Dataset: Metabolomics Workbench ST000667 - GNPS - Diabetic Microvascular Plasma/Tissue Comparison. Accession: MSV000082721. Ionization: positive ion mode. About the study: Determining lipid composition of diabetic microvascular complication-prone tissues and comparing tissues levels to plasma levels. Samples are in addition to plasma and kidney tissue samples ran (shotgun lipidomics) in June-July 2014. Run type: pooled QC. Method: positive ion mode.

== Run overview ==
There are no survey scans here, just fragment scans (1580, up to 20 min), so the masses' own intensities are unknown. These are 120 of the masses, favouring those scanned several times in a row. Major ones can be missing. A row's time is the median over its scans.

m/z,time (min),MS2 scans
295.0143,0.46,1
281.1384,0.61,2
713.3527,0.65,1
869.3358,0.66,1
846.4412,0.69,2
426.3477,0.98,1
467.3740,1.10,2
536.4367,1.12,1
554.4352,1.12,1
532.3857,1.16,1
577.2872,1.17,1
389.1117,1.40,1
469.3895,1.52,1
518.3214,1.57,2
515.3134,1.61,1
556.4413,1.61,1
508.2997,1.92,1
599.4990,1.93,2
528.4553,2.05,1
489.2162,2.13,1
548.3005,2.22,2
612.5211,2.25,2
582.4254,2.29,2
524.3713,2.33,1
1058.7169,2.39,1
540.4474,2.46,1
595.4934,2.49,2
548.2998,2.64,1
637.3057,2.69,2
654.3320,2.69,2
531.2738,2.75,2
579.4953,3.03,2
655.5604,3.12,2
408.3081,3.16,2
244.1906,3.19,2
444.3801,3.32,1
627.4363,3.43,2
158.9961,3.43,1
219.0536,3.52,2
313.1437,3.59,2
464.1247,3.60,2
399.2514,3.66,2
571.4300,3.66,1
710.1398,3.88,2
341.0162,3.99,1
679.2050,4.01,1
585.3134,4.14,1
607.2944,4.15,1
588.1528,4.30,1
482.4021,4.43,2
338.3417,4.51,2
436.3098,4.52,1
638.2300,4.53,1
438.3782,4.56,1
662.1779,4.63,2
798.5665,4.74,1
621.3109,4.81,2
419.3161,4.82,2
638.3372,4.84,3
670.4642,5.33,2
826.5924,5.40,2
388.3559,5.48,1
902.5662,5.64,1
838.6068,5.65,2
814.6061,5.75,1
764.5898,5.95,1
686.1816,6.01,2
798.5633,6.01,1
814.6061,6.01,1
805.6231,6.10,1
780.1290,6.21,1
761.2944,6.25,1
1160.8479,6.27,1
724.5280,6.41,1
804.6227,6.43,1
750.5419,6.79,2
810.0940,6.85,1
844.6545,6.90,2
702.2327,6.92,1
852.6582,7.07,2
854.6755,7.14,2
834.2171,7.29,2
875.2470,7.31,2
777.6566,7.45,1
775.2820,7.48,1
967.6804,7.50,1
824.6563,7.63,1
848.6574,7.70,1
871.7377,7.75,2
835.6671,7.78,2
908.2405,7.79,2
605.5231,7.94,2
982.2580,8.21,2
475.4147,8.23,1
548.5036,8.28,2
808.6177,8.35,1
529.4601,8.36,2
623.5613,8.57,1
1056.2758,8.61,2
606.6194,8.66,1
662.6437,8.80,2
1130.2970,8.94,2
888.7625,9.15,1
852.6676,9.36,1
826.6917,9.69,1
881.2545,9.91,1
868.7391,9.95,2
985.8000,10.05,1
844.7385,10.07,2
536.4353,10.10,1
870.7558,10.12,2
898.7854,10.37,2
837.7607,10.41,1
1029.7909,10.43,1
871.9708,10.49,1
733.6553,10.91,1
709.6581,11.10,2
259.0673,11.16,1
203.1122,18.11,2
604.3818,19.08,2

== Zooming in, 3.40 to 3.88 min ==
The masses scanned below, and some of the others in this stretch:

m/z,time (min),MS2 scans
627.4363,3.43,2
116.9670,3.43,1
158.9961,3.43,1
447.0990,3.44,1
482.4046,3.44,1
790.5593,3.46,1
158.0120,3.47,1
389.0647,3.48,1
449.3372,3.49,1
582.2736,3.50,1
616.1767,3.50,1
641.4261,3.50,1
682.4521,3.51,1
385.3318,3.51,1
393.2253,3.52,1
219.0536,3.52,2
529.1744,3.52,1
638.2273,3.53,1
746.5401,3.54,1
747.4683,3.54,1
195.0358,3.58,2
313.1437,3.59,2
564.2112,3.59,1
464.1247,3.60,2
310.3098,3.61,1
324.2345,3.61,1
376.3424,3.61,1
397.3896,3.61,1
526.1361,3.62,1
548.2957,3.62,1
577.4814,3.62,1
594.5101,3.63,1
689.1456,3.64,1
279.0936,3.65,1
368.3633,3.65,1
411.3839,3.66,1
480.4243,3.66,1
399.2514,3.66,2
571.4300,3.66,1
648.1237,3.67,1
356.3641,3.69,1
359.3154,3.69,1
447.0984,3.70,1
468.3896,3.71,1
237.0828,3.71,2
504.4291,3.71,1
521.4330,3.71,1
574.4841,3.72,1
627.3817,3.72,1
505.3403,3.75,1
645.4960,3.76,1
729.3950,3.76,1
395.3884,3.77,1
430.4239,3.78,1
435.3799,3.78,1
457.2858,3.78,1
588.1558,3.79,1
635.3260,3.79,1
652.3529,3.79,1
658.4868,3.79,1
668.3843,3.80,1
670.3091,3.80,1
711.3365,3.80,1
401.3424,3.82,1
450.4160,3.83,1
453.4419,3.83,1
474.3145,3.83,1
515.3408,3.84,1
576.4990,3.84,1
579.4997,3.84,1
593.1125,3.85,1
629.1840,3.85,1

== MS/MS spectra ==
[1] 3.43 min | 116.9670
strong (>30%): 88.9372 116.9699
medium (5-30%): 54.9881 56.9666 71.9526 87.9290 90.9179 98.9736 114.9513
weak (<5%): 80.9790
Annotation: Reads as inorganic or metal-containing ion. Estimated probability 0.80.

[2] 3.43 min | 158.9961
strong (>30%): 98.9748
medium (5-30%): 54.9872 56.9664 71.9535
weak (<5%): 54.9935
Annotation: Reads as inorganic or metal-containing ion. Estimated probability 0.80.

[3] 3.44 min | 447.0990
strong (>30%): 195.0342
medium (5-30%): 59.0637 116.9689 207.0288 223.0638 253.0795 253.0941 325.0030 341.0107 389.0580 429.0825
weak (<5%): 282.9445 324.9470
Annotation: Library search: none. Ranked ion formulas (unconfirmed): C22H18F3N2O3S+ 0.52. Assuming C22H18F3N2O3S+: assigned ions: 389.0580 C19H12F3N2O2S+, 253.0941 C13H12F3N2+.

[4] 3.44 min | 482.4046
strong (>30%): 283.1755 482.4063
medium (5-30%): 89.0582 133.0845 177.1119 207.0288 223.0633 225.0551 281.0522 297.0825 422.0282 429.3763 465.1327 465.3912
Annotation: Ion C25H56NO7+, likely [M+NH4]+ of C25H52O7; structure open.

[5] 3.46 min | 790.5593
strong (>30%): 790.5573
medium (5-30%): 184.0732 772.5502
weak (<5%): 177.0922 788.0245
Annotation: Tentative composition C42H81NO10P+. Estimated probability 0.90.
Fragment ions: 177.0922: C11H13O2+ | 184.0732: C5H15NO4P+ | 772.5502: C42H79NO9P+ (H2O lost) | 790.5573: C42H81NO10P+ precursor

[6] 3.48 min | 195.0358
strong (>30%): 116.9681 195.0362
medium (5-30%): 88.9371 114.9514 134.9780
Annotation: Reads as inorganic or metal-containing ion. Estimated probability 0.80.

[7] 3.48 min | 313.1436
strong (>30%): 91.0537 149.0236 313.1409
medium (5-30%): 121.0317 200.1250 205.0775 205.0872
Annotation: Likely Benzyl butyl phthalate, CCCCOC(=O)c1ccccc1C(=O)OCc1ccccc1 or a close isomer (C19H20O4, [M+H]+). Estimated probability 0.81. Likely class: Benzene and substituted derivatives.
Possible structures for C19H20O4 [M+H]+ (probability): Benzyl butyl phthalate, CCCCOC(=O)c1ccccc1C(=O)OCc1ccccc1 (45%) | not listed (55%)
Fragment ions: 91.0537: C7H7+ | 149.0236: C8H5O3+ (C11H16O lost) | 205.0872: C12H13O3+ (C7H8O lost) | 313.1409: C19H21O4+ precursor

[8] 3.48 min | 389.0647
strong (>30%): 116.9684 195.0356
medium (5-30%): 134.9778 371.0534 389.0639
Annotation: Possibly a dimer of the ion at 195.0356. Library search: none. No formula scored well. Neutral losses: H2O to 371.0534.

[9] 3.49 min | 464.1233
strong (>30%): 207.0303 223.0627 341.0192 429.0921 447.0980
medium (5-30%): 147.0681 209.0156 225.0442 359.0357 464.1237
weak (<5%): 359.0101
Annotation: Reads as siloxane background ion. Estimated probability 0.95.

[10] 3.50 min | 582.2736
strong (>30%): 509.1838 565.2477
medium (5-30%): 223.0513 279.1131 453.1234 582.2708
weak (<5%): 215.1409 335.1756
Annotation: Tentative composition C29H46NO7P2+. Estimated probability 0.59.
Fragment ions: 223.0513: C11H12O3P+ | 453.1234: C21H27O7P2+ (C8H19N lost) | 509.1838: C25H35O7P2+ (C4H11N lost) | 565.2477: C29H43O7P2+ (NH3 lost) | 582.2708: C29H46NO7P2+ precursor

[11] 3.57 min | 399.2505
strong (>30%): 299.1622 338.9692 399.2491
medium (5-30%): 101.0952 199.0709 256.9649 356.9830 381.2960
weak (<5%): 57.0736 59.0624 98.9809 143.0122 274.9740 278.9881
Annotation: Ion formula C18H40O7P+; adduct and structure open.

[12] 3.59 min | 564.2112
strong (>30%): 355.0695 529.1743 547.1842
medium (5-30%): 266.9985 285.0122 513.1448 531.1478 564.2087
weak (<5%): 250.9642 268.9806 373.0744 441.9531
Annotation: Reads as siloxane background ion. Estimated probability 0.95.

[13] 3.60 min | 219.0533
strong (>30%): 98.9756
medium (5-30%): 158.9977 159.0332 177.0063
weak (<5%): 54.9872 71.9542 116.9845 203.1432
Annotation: Reads as metal adduct ion. Estimated probability 0.60.

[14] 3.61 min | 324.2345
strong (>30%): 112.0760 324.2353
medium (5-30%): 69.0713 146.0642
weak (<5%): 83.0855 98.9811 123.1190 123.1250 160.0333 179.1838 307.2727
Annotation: Tentative composition C19H34NOS+. Estimated probability 0.51.
Fragment ions: 83.0855: C6H11+ | 112.0760: C6H10NO+ | 146.0642: C6H12NOS+ (C13H22 lost) | 324.2353: C19H34NOS+ precursor

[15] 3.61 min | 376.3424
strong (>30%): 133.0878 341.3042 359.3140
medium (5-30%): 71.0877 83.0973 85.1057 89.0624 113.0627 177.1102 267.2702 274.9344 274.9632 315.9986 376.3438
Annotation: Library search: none. Ranked ion formulas (unconfirmed): C21H46NO4+ 0.82. The first would be C21H42O4 as [M+NH4]+. Assuming C21H46NO4+: assigned product ions: 359.3140 C21H43O4+, 341.3042 C21H41O3+, 267.2702 C18H35O+. Neutral losses: H2O + NH3 to 341.3042.

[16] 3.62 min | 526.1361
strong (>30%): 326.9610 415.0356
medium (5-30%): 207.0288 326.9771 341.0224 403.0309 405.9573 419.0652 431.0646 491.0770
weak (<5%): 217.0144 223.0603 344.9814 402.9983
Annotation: Reads as siloxane background ion. Estimated probability 0.95.

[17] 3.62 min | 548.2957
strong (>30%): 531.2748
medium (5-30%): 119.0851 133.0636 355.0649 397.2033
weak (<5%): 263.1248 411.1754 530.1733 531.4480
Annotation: Ion C33H42NO6+, likely [M+NH4]+ of C33H38O6; structure open. Estimated probability 0.89.
Fragment ions: 119.0851: C9H11+ | 397.2033: C24H29O5+ (C9H13NO lost) | 531.2748: C33H39O6+ (NH3 lost)

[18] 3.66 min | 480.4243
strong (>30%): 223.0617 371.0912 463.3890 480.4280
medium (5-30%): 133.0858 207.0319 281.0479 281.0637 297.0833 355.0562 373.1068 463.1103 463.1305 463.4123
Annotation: Ion formula C26H58NO6+; adduct and structure open. A better scan would help confirm this.

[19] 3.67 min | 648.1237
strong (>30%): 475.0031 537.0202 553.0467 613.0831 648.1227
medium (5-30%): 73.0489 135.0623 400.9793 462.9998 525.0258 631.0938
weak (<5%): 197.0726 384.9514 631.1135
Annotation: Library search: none. No formula scored well.

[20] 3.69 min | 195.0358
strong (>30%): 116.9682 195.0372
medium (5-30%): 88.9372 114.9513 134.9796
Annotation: Reads as inorganic or metal-containing ion. Estimated probability 0.80.

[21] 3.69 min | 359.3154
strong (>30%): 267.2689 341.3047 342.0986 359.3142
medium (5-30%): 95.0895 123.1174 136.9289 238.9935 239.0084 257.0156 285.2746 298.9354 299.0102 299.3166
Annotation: Tentatively the lipid MG 18:0 (C21H42O4, [M+H]+). A better scan would help confirm this. Estimated probability 0.55.
Fragment ions: 123.1174: C9H15+ | 267.2689: C18H35O+ (C3H8O3 lost) | 341.3047: C21H41O3+ (H2O lost) | 359.3142: C21H43O4+ precursor

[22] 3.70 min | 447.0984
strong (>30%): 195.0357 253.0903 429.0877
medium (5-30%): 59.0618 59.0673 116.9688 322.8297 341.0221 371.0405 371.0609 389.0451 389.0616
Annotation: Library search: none. Ranked ion formulas (unconfirmed): C22H18F3N2O3S+ 0.58. The first would be C22H17F3N2O3S as [M+H]+. Assuming C22H18F3N2O3S+: fragments: 429.0877 C22H16F3N2O2S+, 389.0451 C20H12F3O3S+, 341.0221 C14H8F3N2O3S+. Neutral losses: H2O to 429.0877.

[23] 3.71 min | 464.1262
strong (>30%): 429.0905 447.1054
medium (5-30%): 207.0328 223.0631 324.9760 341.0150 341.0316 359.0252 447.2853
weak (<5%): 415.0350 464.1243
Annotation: Reads as siloxane background ion. Estimated probability 0.95.

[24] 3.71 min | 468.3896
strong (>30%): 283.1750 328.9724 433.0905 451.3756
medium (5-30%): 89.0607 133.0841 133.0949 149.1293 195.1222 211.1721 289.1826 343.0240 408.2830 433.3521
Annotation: Tentative composition C24H54NO7+.

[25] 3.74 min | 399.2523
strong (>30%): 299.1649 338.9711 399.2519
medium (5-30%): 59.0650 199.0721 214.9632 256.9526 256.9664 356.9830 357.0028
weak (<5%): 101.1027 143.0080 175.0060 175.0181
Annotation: Tentative composition C18H40O7P+. A better scan would help confirm this.

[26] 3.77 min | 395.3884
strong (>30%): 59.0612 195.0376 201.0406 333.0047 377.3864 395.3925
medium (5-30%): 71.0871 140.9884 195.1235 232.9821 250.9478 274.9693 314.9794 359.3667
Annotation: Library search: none. No formula scored well. Neutral losses: 2 H2O to 359.3667. By mass alone: 59.0612 C2H7N2+.

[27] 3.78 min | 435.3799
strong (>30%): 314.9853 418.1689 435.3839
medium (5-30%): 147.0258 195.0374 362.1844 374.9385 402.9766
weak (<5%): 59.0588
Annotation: Ion formula C26H52NaO3+; adduct and structure open. Another ion of the same compound would help confirm this.

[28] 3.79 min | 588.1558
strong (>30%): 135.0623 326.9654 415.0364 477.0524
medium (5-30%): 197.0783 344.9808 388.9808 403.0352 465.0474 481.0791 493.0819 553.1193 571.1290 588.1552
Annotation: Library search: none. No formula scored well. Neutral losses: NH3 to 571.1290, H2O + NH3 to 553.1193.

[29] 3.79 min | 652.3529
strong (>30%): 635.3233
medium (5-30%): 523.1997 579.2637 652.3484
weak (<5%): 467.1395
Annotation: Tentative composition C34H56NO7P2+. Estimated probability 0.57.
Fragment ions: 467.1395: C22H29O7P2+ (C12H27N lost) | 523.1997: C26H37O7P2+ (C8H19N lost) | 579.2637: C30H45O7P2+ (C4H11N lost) | 635.3233: C34H53O7P2+ (NH3 lost) | 652.3484: C34H56NO7P2+ precursor

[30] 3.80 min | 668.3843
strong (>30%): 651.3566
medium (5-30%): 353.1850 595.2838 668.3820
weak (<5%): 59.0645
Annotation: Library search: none. Ranked ion formulas (unconfirmed): C31H58NO14+ 0.35. Neutral losses: NH3 to 651.3566.

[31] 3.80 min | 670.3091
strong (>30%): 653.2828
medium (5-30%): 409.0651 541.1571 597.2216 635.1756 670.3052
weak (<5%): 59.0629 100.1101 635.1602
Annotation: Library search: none. Ranked ion formulas (unconfirmed): C36H43F3N3O6+ 0.11; C36H45N3NaO8+ 0.09. Neutral losses: NH3 to 653.2828.

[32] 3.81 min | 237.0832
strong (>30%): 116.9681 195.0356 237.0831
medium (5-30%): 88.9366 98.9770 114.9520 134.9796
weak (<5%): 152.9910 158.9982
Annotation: Reads as inorganic or metal-containing ion. Estimated probability 0.93.

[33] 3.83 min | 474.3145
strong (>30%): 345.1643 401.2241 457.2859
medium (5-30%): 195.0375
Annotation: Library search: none. Ranked ion formulas (unconfirmed): C21H45N3NaO7+ 0.09.

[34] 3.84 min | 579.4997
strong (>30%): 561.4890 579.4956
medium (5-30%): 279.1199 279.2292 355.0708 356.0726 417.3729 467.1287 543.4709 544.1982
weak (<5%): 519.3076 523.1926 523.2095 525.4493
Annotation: Tentative composition C36H67O5+.

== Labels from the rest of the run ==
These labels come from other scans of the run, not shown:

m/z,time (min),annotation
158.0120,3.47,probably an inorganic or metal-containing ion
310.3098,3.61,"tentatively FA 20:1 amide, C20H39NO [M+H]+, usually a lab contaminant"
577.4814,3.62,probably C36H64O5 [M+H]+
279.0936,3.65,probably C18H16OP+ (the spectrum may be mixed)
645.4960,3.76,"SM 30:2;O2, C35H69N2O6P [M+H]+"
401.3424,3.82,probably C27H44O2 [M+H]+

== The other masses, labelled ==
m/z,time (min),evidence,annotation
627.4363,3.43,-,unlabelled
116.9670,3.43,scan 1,probably an inorganic or metal-containing ion
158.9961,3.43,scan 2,probably an inorganic or metal-containing ion
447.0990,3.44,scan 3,unlabelled
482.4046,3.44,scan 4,probably C25H52O7 [M+NH4]+
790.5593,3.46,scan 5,tentatively C42H81NO10P+
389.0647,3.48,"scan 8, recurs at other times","unlabelled (perhaps background, or a peak's tail)"
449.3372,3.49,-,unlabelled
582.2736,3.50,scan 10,tentatively C29H46NO7P2+
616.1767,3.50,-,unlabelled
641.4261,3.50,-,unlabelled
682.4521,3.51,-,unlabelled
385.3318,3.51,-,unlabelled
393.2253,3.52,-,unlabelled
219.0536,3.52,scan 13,probably a metal adduct ion
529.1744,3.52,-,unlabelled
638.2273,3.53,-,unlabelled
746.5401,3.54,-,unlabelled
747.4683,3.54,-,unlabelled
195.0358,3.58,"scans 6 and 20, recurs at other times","probably an inorganic or metal-containing ion (perhaps background, or a peak's tail)"
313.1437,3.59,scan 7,"likely Benzyl butyl phthalate or an isomer, C19H20O4 [M+H]+, usually a lab contaminant"
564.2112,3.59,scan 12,probably a siloxane background ion
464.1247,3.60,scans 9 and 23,probably a siloxane background ion
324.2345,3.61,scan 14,tentatively C19H34NOS+
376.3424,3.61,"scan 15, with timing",probably [M+NH4]+ of the molecule that gives 359.3154 (tentatively MG 18:0)
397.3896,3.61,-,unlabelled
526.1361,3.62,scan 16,probably a siloxane background ion
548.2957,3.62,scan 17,probably C33H38O6 [M+NH4]+
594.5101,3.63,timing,probably [M+NH4]+ of the molecule that gives 577.4814 (C36H64O5)
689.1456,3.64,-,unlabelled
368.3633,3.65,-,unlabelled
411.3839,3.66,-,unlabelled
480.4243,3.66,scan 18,probably C26H58NO6+
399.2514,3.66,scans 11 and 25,probably C18H40O7P+
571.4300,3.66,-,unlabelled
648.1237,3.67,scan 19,unlabelled
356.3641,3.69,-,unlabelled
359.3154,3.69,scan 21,"tentatively MG 18:0, C21H42O4 [M+H]+"
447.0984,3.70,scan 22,unlabelled
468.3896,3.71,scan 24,tentatively C24H54NO7+
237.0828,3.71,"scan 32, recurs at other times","probably an inorganic or metal-containing ion (perhaps background, or a peak's tail)"
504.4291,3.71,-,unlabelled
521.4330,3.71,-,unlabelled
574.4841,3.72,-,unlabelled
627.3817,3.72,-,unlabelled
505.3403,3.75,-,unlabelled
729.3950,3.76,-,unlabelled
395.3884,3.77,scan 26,unlabelled
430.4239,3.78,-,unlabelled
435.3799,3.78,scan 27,probably C26H52NaO3+
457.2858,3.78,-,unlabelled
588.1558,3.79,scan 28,unlabelled
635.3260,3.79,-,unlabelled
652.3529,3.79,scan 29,tentatively C34H56NO7P2+
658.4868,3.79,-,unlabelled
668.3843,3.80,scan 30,unlabelled
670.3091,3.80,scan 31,unlabelled
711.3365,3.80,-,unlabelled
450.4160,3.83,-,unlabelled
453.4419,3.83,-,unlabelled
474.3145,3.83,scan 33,unlabelled
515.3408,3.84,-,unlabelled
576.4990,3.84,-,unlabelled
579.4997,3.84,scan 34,tentatively C36H67O5+
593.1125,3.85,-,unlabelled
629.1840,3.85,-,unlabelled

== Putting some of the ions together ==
- At 3.62 min, 2 masses probably come from one molecule, C36H64O5: 577.4814 [M+H]+ and 594.5101 [M+NH4]+.
- At 3.69 min, 2 masses probably come from one molecule, tentatively MG 18:0 (C21H42O4): 359.3154 [M+H]+ and 376.3424 [M+NH4]+.